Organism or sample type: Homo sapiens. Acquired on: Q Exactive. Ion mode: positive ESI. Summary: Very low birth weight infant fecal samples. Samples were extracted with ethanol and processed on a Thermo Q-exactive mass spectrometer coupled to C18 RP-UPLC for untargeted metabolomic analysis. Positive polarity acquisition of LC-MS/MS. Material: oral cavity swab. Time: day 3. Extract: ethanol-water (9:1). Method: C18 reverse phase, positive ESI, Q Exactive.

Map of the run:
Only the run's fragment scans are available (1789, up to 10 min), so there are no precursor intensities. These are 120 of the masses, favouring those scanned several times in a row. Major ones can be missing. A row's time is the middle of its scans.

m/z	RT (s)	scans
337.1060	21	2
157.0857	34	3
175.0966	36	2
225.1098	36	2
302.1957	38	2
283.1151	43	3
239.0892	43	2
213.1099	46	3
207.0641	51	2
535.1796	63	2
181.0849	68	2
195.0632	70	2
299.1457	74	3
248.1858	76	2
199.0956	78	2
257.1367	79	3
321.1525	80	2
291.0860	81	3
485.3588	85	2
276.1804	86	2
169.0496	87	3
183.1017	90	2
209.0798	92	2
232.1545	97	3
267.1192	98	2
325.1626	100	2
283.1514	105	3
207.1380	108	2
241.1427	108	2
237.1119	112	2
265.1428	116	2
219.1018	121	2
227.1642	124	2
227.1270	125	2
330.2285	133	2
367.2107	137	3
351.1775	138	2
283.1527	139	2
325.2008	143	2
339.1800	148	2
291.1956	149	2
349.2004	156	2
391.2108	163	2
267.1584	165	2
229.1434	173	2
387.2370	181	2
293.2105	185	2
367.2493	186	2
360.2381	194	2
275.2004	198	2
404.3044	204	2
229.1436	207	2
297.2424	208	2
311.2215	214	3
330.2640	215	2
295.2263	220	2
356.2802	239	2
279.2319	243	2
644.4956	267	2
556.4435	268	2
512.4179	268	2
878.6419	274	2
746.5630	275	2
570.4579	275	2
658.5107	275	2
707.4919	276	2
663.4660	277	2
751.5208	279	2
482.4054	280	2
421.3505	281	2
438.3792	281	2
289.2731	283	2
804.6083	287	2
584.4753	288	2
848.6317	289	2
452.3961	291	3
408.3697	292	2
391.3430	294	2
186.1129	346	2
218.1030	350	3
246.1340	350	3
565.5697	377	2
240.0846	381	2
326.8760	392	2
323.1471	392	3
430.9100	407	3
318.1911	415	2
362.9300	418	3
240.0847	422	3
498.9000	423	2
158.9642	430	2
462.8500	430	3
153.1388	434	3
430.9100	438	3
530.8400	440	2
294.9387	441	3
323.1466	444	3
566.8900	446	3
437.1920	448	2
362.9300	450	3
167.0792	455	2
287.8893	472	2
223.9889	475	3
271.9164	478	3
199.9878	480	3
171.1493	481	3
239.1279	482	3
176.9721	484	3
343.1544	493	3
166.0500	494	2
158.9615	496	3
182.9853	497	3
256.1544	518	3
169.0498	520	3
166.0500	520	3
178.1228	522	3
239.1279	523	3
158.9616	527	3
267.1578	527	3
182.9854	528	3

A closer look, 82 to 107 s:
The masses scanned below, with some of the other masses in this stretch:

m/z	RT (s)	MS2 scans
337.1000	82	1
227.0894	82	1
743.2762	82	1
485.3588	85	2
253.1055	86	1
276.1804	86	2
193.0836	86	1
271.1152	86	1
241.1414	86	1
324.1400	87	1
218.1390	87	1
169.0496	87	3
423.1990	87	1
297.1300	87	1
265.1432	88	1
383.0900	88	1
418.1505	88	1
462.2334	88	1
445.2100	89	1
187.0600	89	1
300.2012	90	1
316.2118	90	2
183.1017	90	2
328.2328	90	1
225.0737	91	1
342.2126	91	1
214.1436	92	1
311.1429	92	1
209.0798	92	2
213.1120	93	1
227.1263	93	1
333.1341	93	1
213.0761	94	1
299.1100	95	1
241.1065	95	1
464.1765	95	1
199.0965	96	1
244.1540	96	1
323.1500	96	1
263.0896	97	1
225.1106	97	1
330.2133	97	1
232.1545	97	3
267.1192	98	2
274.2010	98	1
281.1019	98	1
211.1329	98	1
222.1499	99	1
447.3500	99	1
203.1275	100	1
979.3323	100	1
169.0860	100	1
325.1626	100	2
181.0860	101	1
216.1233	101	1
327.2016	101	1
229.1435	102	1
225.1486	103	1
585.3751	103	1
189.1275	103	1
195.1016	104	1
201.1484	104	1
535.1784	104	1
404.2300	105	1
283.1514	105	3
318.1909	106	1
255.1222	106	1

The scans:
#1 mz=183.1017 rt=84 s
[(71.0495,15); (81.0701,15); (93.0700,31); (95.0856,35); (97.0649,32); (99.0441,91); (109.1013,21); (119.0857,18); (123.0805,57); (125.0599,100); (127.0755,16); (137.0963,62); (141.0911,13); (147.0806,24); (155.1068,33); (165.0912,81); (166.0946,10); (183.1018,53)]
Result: Composition C10H15O3+; not identified further.
Assigned peaks:
71.0495: C4H7O+
81.0701: C6H9+
93.0700: C7H9+
95.0856: C7H11+
97.0649: C6H9O+
99.0441: C5H7O2+
109.1013: C8H13+
119.0857: C9H11+
125.0599: C7H9O2+
127.0755: C7H11O2+
137.0963: C9H13O+
141.0911: C8H13O2+
147.0806: C10H11O+
155.1068: C9H15O2+
165.0912: C10H13O2+
183.1018: C10H15O3+ precursor

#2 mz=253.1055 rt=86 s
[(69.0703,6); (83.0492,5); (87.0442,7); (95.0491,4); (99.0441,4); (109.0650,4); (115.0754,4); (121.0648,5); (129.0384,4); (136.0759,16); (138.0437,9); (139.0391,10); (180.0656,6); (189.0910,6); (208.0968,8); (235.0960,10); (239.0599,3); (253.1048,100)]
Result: Tentative composition C11H18NaO5+. A better scan would help confirm this.
Assigned peaks:
69.0703: C5H9+
83.0492: C5H7O+
87.0442: C4H7O2+
95.0491: C6H7O+
99.0441: C5H7O2+
109.0650: C7H9O+
115.0754: C6H11O2+
121.0648: C8H9O+
139.0391: C7H7O3+
253.1048: C11H18NaO5+ precursor

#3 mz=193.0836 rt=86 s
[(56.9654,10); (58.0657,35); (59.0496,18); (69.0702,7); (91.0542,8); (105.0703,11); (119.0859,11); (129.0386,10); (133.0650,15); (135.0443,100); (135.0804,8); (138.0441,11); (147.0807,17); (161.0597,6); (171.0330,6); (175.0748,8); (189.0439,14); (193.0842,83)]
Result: Tentative composition C9H14NaO3+. The call may need more than this one scan.

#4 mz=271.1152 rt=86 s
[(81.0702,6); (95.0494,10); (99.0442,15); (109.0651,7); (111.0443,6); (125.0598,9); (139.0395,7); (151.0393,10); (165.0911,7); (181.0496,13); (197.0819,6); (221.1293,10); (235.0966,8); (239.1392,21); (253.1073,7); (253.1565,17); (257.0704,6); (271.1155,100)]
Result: Tentative composition C11H20NaO6+. Another ion of the same compound would help confirm this.
Assigned peaks:
81.0702: C6H9+
95.0494: C6H7O+
99.0442: C5H7O2+
109.0651: C7H9O+
111.0443: C6H7O2+
125.0598: C7H9O2+
139.0395: C7H7O3+
151.0393: C8H7O3+
165.0911: C10H13O2+
197.0819: C10H13O4+
271.1155: C11H20NaO6+ precursor

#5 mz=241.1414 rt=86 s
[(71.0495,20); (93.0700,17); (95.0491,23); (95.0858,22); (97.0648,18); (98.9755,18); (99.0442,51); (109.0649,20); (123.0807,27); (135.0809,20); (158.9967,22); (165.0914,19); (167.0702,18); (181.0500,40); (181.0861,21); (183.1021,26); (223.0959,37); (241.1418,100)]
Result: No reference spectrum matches. Formula: undetermined. Fragments with one fitting formula: 71.0495 C4H7O+.

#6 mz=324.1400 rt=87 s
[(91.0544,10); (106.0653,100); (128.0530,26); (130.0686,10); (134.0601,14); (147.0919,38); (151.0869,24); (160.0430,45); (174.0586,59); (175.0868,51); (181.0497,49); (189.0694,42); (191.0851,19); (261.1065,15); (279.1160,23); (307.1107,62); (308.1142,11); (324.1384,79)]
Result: Likely CC1(C)SC(CNC(=O)C(N)c2ccccc2)NC1C(=O)O (C15H21N3O3S, [M+H]+). Likely class: Carboxylic acids and derivatives.
Assigned peaks:
91.0544: C7H7+ benzyl/tropylium
106.0653: C7H8N+ (*C(N)c1ccccc1)
128.0530: C6H10NS+
130.0686: C6H12NS+
134.0601: C8H8NO+ (*C(=O)C(N)c1ccccc1)
147.0919: C9H11N2+
151.0869: C8H11N2O+ (*NC(=O)C(N)c1ccccc1)
160.0430: C6H10NO2S+ (*C1NC(C(=O)O)C(C)(C)S1)
174.0586: C7H12NO2S+ (*CC1NC(C(=O)O)C(C)(C)S1)
175.0868: C10H11N2O+
189.0694: C7H13N2O2S+ (*NCC1NC(C(=O)O)C(C)(C)S1)
191.0851: C7H15N2O2S+ (*NCC1NC(C(=O)O)C(C)(C)S1)
261.1065: C14H17N2OS+
279.1160: C14H19N2O2S+
307.1107: C15H19N2O3S+
324.1384: C15H22N3O3S+ precursor
Candidates for C15H21N3O3S [M+H]+, with the chance of each:
CC1(C)SC(CNC(=O)C(N)c2ccccc2)NC1C(=O)O (70%)
something else (30%)

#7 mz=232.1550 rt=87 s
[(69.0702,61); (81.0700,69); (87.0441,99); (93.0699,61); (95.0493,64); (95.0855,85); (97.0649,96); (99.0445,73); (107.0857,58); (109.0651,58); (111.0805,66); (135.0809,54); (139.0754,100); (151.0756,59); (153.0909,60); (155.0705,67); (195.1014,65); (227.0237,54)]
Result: Composition C11H22NO4+; not identified further.
Assigned peaks:
69.0702: C5H9+
81.0700: C6H9+
87.0441: C4H7O2+
93.0699: C7H9+
95.0493: C6H7O+
95.0855: C7H11+
97.0649: C6H9O+
99.0445: C5H7O2+
107.0857: C8H11+
109.0651: C7H9O+
111.0805: C7H11O+
135.0809: C9H11O+
139.0754: C8H11O2+
151.0756: C9H11O2+
153.0909: C9H13O2+
155.0705: C8H11O3+

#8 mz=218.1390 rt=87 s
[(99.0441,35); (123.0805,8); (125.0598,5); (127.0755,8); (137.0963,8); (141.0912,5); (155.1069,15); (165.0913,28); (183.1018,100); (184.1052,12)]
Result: Ion C10H20NO4+, likely [M+NH4]+ of C10H16O4; structure open.
Assigned peaks:
99.0441: C5H7O2+
125.0598: C7H9O2+
127.0755: C7H11O2+
137.0963: C9H13O+
141.0912: C8H13O2+
155.1069: C9H15O2+
165.0913: C10H13O2+
183.1018: C10H15O3+
Candidates for C10H16O4 [M+NH4]+, with the chance of each:
6,9-dioxo-decanoic acid, CC(=O)CCC(=O)CCCCC(=O)O (18%)
something else (82%)

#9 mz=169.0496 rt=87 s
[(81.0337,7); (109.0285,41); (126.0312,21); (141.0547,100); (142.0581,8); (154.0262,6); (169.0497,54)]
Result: Composition C8H9O4+; not identified further.
Assigned peaks:
81.0337: C5H5O+
109.0285: C6H5O2+
126.0312: C6H6O3+•
141.0547: C7H9O3+
169.0497: C8H9O4+ precursor

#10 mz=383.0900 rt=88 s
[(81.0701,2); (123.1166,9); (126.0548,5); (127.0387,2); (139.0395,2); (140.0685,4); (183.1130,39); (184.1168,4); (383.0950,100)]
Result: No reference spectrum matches. Formula candidates: C18H16N4O4P+ 0.09. Fragments with one fitting formula: 123.1166 C9H15+, 81.0701 C6H9+.

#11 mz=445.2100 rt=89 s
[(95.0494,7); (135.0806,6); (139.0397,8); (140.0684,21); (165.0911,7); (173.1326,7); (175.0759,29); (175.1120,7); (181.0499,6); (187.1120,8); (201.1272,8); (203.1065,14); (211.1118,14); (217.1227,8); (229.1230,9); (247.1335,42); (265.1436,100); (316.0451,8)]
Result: [M+H]+ of C21H32O10; probably dihydrophaseic acid 4-O-glucoside, CC(C=CC1(O)C2(C)COC1(C)CC(OC1OC(CO)C(O)C(O)C1O)C2)=CC(=O)O or a near isomer. Likely class: Prenol lipids.
Assigned peaks:
95.0494: C6H7O+
135.0806: C9H11O+
139.0397: C7H7O3+
165.0911: C10H13O2+
173.1326: C13H17+
175.0759: C11H11O2+
175.1120: C12H15O+
181.0499: C9H9O4+
187.1120: C13H15O+
201.1272: C14H17O+
203.1065: C13H15O2+
211.1118: C15H15O+
217.1227: C14H17O2+
229.1230: C15H17O2+
247.1335: C15H19O3+
265.1436: C15H21O4+

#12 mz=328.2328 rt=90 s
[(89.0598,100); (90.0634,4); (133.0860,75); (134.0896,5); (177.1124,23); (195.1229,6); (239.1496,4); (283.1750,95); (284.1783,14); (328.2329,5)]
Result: [M+NH4]+ of C14H30O7; best candidate, uncertain: CCOCCOCCOCCOCCOCCOCCO. Likely class: Organooxygen compounds.
Assigned peaks:
89.0598: C4H9O2+
133.0860: C6H13O3+
177.1124: C8H17O4+
195.1229: C8H19O5+
239.1496: C10H23O6+
283.1750: C12H27O7+
328.2329: C14H34NO7+ precursor
Candidates for C14H30O7 [M+NH4]+, with the chance of each:
CCOCCOCCOCCOCCOCCOCCO (63%)
something else (37%)

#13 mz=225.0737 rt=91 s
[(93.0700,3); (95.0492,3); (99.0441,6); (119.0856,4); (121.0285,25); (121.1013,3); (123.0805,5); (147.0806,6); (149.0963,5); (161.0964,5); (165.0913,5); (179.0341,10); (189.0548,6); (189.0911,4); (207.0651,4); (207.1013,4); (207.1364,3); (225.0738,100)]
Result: Tentative composition C9H14NaO5+. A better scan would help confirm this.

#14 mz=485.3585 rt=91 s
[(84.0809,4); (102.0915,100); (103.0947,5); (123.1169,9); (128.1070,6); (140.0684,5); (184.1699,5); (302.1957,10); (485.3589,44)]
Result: Likely CC1(C)CC(OC(=O)CCC(=O)OC2CC(C)(C)N(CCO)C(C)(C)C2)CC(C)(C)N1CCO (C26H48N2O6, [M+H]+). Likely class: Piperidines.
Assigned peaks:
84.0809: C5H10N+ tetrahydropyridinium (piperidine type)
102.0915: C5H12NO+
123.1169: C9H15+
128.1070: C7H14NO+
184.1699: C11H22NO+ (*C1CC(C)(C)N(CCO)C(C)(C)C1)
302.1957: C15H28NO5+ (*OC(=O)CCC(=O)OC1CC(C)(C)N(CCO)C(C)(C)C1)
485.3589: C26H49N2O6+ precursor
Candidates for C26H48N2O6 [M+H]+, with the chance of each:
CC1(C)CC(OC(=O)CCC(=O)OC2CC(C)(C)N(CCO)C(C)(C)C2)CC(C)(C)N1CCO (72%)
CCON1C(C)(C)CC(OC(=O)CCC(=O)OC2CC(C)(C)N(OCC)C(C)(C)C2)CC1(C)C (4%)
something else (24%)

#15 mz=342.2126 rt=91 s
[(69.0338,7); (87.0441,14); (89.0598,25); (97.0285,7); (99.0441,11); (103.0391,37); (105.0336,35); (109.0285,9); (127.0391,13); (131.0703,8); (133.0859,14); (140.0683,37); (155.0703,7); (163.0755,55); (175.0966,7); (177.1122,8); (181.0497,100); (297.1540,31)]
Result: Tentative composition C14H32NO8+.
Assigned peaks:
69.0338: C4H5O+
87.0441: C4H7O2+
89.0598: C4H9O2+
97.0285: C5H5O2+
99.0441: C5H7O2+
103.0391: C4H7O3+
105.0336: C7H5O+
109.0285: C6H5O2+
127.0391: C6H7O3+
131.0703: C6H11O3+
133.0859: C6H13O3+
155.0703: C8H11O3+
163.0755: C10H11O2+
175.0966: C8H15O4+
177.1122: C8H17O4+
181.0497: C9H9O4+
297.1540: C12H25O8+

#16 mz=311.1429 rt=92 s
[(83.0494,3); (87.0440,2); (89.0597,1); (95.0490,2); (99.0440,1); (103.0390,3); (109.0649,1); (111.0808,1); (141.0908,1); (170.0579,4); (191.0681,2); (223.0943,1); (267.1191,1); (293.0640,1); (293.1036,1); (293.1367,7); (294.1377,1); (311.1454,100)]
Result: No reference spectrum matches. Formula: undetermined. Fragments with one fitting formula: 111.0808 C7H11O+, 103.0390 C4H7O3+, 89.0597 C4H9O2+, 87.0440 C4H7O2+, 83.0494 C5H7O+.

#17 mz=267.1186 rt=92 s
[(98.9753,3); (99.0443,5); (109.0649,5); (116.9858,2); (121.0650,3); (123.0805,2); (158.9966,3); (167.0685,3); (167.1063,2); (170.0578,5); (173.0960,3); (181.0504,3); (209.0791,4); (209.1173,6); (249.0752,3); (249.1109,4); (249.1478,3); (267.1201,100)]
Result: Tentative composition C12H20NaO5+. A better scan would help confirm this.
Assigned peaks:
99.0443: C5H7O2+
109.0649: C7H9O+
121.0650: C8H9O+
167.0685: C7H12NaO3+
167.1063: C10H15O2+
170.0578: C8H10O4+•
173.0960: C12H13O+
209.0791: C9H14NaO4+
209.1173: C12H17O3+
249.1109: C12H18NaO4+
267.1201: C12H20NaO5+ precursor

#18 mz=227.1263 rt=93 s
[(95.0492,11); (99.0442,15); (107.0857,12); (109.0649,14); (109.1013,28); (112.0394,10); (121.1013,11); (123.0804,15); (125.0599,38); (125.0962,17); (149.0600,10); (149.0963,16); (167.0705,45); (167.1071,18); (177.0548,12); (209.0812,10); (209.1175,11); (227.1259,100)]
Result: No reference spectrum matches. Formula: undetermined. Fragments with one fitting formula: 149.0963 C10H13O+, 121.1013 C9H13+, 109.1013 C8H13+, 107.0857 C8H11+.

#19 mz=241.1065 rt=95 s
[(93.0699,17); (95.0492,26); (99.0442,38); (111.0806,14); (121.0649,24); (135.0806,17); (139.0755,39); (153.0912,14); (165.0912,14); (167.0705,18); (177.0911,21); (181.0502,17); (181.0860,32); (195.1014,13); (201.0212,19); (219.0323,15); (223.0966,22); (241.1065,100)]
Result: Tentative composition C12H17O5+.
Assigned peaks:
93.0699: C7H9+
95.0492: C6H7O+
99.0442: C5H7O2+
111.0806: C7H11O+
121.0649: C8H9O+
135.0806: C9H11O+
139.0755: C8H11O2+
153.0912: C9H13O2+
165.0912: C10H13O2+
167.0705: C9H11O3+
177.0911: C11H13O2+
181.0502: C9H9O4+
181.0860: C10H13O3+
195.1014: C11H15O3+
223.0966: C12H15O4+
241.1065: C12H17O5+ precursor

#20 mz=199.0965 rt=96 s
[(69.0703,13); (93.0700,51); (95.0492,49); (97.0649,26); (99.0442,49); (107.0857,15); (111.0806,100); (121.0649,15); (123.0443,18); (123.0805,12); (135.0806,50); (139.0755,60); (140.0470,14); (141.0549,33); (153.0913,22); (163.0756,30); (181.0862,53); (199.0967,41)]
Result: Composition C10H15O4+; not identified further.
Assigned peaks:
69.0703: C5H9+
93.0700: C7H9+
95.0492: C6H7O+
97.0649: C6H9O+
99.0442: C5H7O2+
107.0857: C8H11+
111.0806: C7H11O+
121.0649: C8H9O+
123.0443: C7H7O2+
135.0806: C9H11O+
139.0755: C8H11O2+
140.0470: C7H8O3+•
141.0549: C7H9O3+
153.0913: C9H13O2+
163.0756: C10H11O2+
181.0862: C10H13O3+
199.0967: C10H15O4+ precursor

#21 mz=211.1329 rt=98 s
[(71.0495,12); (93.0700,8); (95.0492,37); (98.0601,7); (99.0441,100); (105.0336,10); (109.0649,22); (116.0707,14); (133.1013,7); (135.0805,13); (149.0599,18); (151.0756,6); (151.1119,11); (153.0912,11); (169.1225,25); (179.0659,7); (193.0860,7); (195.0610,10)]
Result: Composition C12H19O3+; not identified further.
Assigned peaks:
71.0495: C4H7O+
93.0700: C7H9+
95.0492: C6H7O+
99.0441: C5H7O2+
105.0336: C7H5O+
109.0649: C7H9O+
133.1013: C10H13+
135.0805: C9H11O+
149.0599: C9H9O2+
151.0756: C9H11O2+
151.1119: C10H15O+
153.0912: C9H13O2+
169.1225: C10H17O2+

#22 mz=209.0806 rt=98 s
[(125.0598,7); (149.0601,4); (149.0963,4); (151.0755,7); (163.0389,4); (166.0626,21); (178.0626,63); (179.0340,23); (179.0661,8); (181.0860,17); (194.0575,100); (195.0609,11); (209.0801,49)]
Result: Tentative composition C11H13O4+.
Assigned peaks:
125.0598: C7H9O2+
149.0601: C9H9O2+
151.0755: C9H11O2+
163.0389: C9H7O3+
166.0626: C9H10O3+•
178.0626: C10H10O3+•
179.0340: C9H7O4+
181.0860: C10H13O3+
194.0575: C10H10O4+•
209.0801: C11H13O4+ precursor

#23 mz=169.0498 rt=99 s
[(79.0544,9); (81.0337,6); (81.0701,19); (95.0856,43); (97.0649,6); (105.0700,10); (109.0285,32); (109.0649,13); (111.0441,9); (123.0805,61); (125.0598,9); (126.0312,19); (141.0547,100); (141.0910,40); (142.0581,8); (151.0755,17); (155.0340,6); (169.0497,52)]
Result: Ion C8H9O4+, likely [M+H]+ of C8H8O4; structure open.
Assigned peaks:
79.0544: C6H7+
81.0337: C5H5O+
81.0701: C6H9+
97.0649: C6H9O+
109.0285: C6H5O2+
111.0441: C6H7O2+
125.0598: C7H9O2+
126.0312: C6H6O3+•
141.0547: C7H9O3+
155.0340: C7H7O4+
169.0497: C8H9O4+ precursor
Candidates for C8H8O4 [M+H]+, with the chance of each:
2,6-Dimethoxyquinone, COC1=CC(=O)C=C(OC)C1=O (18%)
2,5-Dimethoxy-1,4-benzoquinone, COC1=CC(=O)C(OC)=CC1=O (14%)
4,5-dimethoxycyclohexa-3,5-diene-1,2-dione, COC1=CC(=O)C(=O)C=C1OC (5%)
3,5-dimethoxycyclohexa-3,5-diene-1,2-dione, COC1=CC(=O)C(=O)C(OC)=C1 (4%)
something else (59%)

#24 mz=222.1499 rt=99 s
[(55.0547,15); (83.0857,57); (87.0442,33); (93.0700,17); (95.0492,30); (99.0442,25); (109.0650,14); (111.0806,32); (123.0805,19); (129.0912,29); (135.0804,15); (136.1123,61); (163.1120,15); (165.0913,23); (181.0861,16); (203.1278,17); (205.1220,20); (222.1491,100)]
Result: Tentative composition C13H20NO2+.
Assigned peaks:
55.0547: C4H7+
83.0857: C6H11+
87.0442: C4H7O2+
93.0700: C7H9+
95.0492: C6H7O+
99.0442: C5H7O2+
109.0650: C7H9O+
111.0806: C7H11O+
129.0912: C7H13O2+
135.0804: C9H11O+
163.1120: C11H15O+
165.0913: C10H13O2+
205.1220: C13H17O2+
222.1491: C13H20NO2+ precursor

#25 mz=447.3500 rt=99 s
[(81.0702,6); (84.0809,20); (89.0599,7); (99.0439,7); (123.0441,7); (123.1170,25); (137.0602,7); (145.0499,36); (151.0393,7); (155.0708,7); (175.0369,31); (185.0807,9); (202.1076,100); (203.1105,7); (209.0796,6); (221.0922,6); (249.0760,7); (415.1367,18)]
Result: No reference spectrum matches. Formula: undetermined. Fragments with one fitting formula: 155.0708 C8H11O3+, 123.1170 C9H15+, 89.0599 C4H9O2+, 84.0809 C5H10N+, 81.0702 C6H9+. Possible markers: 84.0809 (lysine or pipecolate immonium).

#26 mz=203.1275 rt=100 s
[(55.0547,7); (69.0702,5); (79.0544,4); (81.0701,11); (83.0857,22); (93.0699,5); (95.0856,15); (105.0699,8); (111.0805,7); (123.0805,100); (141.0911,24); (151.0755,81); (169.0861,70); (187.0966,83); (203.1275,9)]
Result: Composition C10H19O4+; not identified further.
Assigned peaks:
55.0547: C4H7+
69.0702: C5H9+
79.0544: C6H7+
81.0701: C6H9+
83.0857: C6H11+
93.0699: C7H9+
95.0856: C7H11+
105.0699: C8H9+
111.0805: C7H11O+
141.0911: C8H13O2+
151.0755: C9H11O2+
169.0861: C9H13O3+
187.0966: C9H15O4+
203.1275: C10H19O4+ precursor

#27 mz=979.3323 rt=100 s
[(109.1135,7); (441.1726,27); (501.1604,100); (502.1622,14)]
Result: Ion C40H60NaO26+, likely [2M+Na]+ of C20H30O13; structure open. Another ion of the same compound would help confirm this.

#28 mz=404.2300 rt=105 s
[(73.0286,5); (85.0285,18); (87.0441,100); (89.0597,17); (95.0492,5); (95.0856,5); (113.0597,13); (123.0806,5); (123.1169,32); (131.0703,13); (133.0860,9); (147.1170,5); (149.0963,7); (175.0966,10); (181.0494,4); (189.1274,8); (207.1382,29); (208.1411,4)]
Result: Ion C19H34NO8+, likely [M+NH4]+ of C19H30O8; structure open.
Assigned peaks:
73.0286: C3H5O2+
85.0285: C4H5O2+
87.0441: C4H7O2+
89.0597: C4H9O2+
95.0492: C6H7O+
95.0856: C7H11+
113.0597: C6H9O2+
123.1169: C9H15+
131.0703: C6H11O3+
133.0860: C6H13O3+
147.1170: C11H15+
149.0963: C10H13O+
175.0966: C8H15O4+
181.0494: C9H9O4+
189.1274: C13H17O+
207.1382: C13H19O2+
Candidates for C19H30O8 [M+NH4]+, with the chance of each:
CC(=O)C=C(O)C1=C(C)CC(OC2OC(CO)C(O)C(O)C2O)CC1(C)C (23%)
CC(=O)C=CC12OC1(C)CC(OC1OC(CO)C(O)C(O)C1O)CC2(C)C (8%)
Sonchuionoside C, CC(=O)C=CC1=C(C)C(O)C(OC2OC(CO)C(O)C(O)C2O)CC1(C)C (6%)
Citroside A, CC(=O)C=C=C1C(C)(C)CC(O)CC1(C)OC1OC(CO)C(O)C(O)C1O (4%)
something else (59%)

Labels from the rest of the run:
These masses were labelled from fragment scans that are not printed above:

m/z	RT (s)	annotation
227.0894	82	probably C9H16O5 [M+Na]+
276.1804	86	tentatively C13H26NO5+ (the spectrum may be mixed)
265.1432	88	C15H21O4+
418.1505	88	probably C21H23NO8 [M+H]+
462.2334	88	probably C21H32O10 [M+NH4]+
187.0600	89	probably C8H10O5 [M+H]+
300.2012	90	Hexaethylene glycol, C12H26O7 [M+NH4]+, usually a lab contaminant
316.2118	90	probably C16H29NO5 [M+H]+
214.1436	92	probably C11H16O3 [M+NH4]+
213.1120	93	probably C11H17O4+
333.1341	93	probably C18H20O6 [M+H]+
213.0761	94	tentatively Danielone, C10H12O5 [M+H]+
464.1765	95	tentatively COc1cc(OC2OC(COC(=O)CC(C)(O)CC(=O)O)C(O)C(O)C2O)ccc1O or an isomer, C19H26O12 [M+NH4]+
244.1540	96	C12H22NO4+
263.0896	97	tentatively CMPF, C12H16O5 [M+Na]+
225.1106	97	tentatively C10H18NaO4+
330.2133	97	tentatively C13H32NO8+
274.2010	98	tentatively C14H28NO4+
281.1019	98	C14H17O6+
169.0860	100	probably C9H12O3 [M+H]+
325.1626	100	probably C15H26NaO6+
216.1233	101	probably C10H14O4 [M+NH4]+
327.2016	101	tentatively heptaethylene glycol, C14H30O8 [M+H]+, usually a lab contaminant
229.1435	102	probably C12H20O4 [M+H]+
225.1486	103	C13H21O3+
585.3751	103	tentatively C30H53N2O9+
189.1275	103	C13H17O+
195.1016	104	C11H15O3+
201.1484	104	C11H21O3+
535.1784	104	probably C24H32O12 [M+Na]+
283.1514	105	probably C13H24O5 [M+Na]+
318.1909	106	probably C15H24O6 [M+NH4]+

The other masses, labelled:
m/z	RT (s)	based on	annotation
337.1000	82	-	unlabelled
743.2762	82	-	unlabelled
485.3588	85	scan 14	likely CC1(C)CC(OC(=O)CCC(=O)OC2CC(C)(C)N(CCO)C(C)(C)C2)CC(C)(C)N1CCO, C26H48N2O6 [M+H]+, usually a lab contaminant
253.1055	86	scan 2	tentatively C11H18NaO5+
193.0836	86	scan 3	tentatively C9H14NaO3+
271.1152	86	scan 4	tentatively C11H20NaO6+
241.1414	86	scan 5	unlabelled
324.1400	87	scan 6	likely CC1(C)SC(CNC(=O)C(N)c2ccccc2)NC1C(=O)O, C15H21N3O3S [M+H]+
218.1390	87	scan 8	probably C10H16O4 [M+NH4]+
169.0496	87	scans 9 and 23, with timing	probably [M+H-H2O]+ of the molecule that gives 187.0600 (C8H10O5)
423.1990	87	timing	probably [2M+Na]+ of the molecule that gives 218.1390 (C10H16O4)
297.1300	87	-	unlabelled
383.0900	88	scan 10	unlabelled
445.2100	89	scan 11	likely dihydrophaseic acid 4-O-glucoside or an isomer, C21H32O10 [M+H]+
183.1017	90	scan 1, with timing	probably [M+H-H2O]+ of the molecule that gives 218.1390 (C10H16O4)
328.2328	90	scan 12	tentatively CCOCCOCCOCCOCCOCCOCCO, C14H30O7 [M+NH4]+, usually a lab contaminant
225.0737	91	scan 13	tentatively C9H14NaO5+
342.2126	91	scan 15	tentatively C14H32NO8+
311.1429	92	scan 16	unlabelled
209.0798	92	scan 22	tentatively C11H13O4+
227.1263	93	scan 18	unlabelled
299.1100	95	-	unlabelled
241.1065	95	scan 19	tentatively C12H17O5+
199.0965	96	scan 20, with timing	probably [M+H]+ of the molecule that gives 216.1233 (C10H14O4)
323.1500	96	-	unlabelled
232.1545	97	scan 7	C11H22NO4+
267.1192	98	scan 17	tentatively C12H20NaO5+
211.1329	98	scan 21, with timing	probably [M+H-H2O]+ of the molecule that gives 229.1435 (C12H20O4)
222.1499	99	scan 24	tentatively C13H20NO2+
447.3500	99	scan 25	unlabelled
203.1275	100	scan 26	C10H19O4+
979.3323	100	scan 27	probably C20H30O13 [2M+Na]+
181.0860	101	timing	probably [M+H-H2O]+ of the molecule that gives 216.1233 (C10H14O4)
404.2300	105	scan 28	probably C19H30O8 [M+NH4]+
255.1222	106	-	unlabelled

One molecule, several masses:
- At 87 s, 3 masses probably come from one molecule, C10H16O4: 218.1390 [M+NH4]+, 183.1017 [M+H-H2O]+ and 423.1990 [2M+Na]+.
- At 89 s, 2 masses probably come from one molecule, C8H10O5: 187.0600 [M+H]+ and 169.0496 [M+H-H2O]+.
- At 101 s, 3 masses probably come from one molecule, C10H14O4: 216.1233 [M+NH4]+, 199.0965 [M+H]+ and 181.0860 [M+H-H2O]+.
- At 102 s, 2 masses probably come from one molecule, C12H20O4: 229.1435 [M+H]+ and 211.1329 [M+H-H2O]+.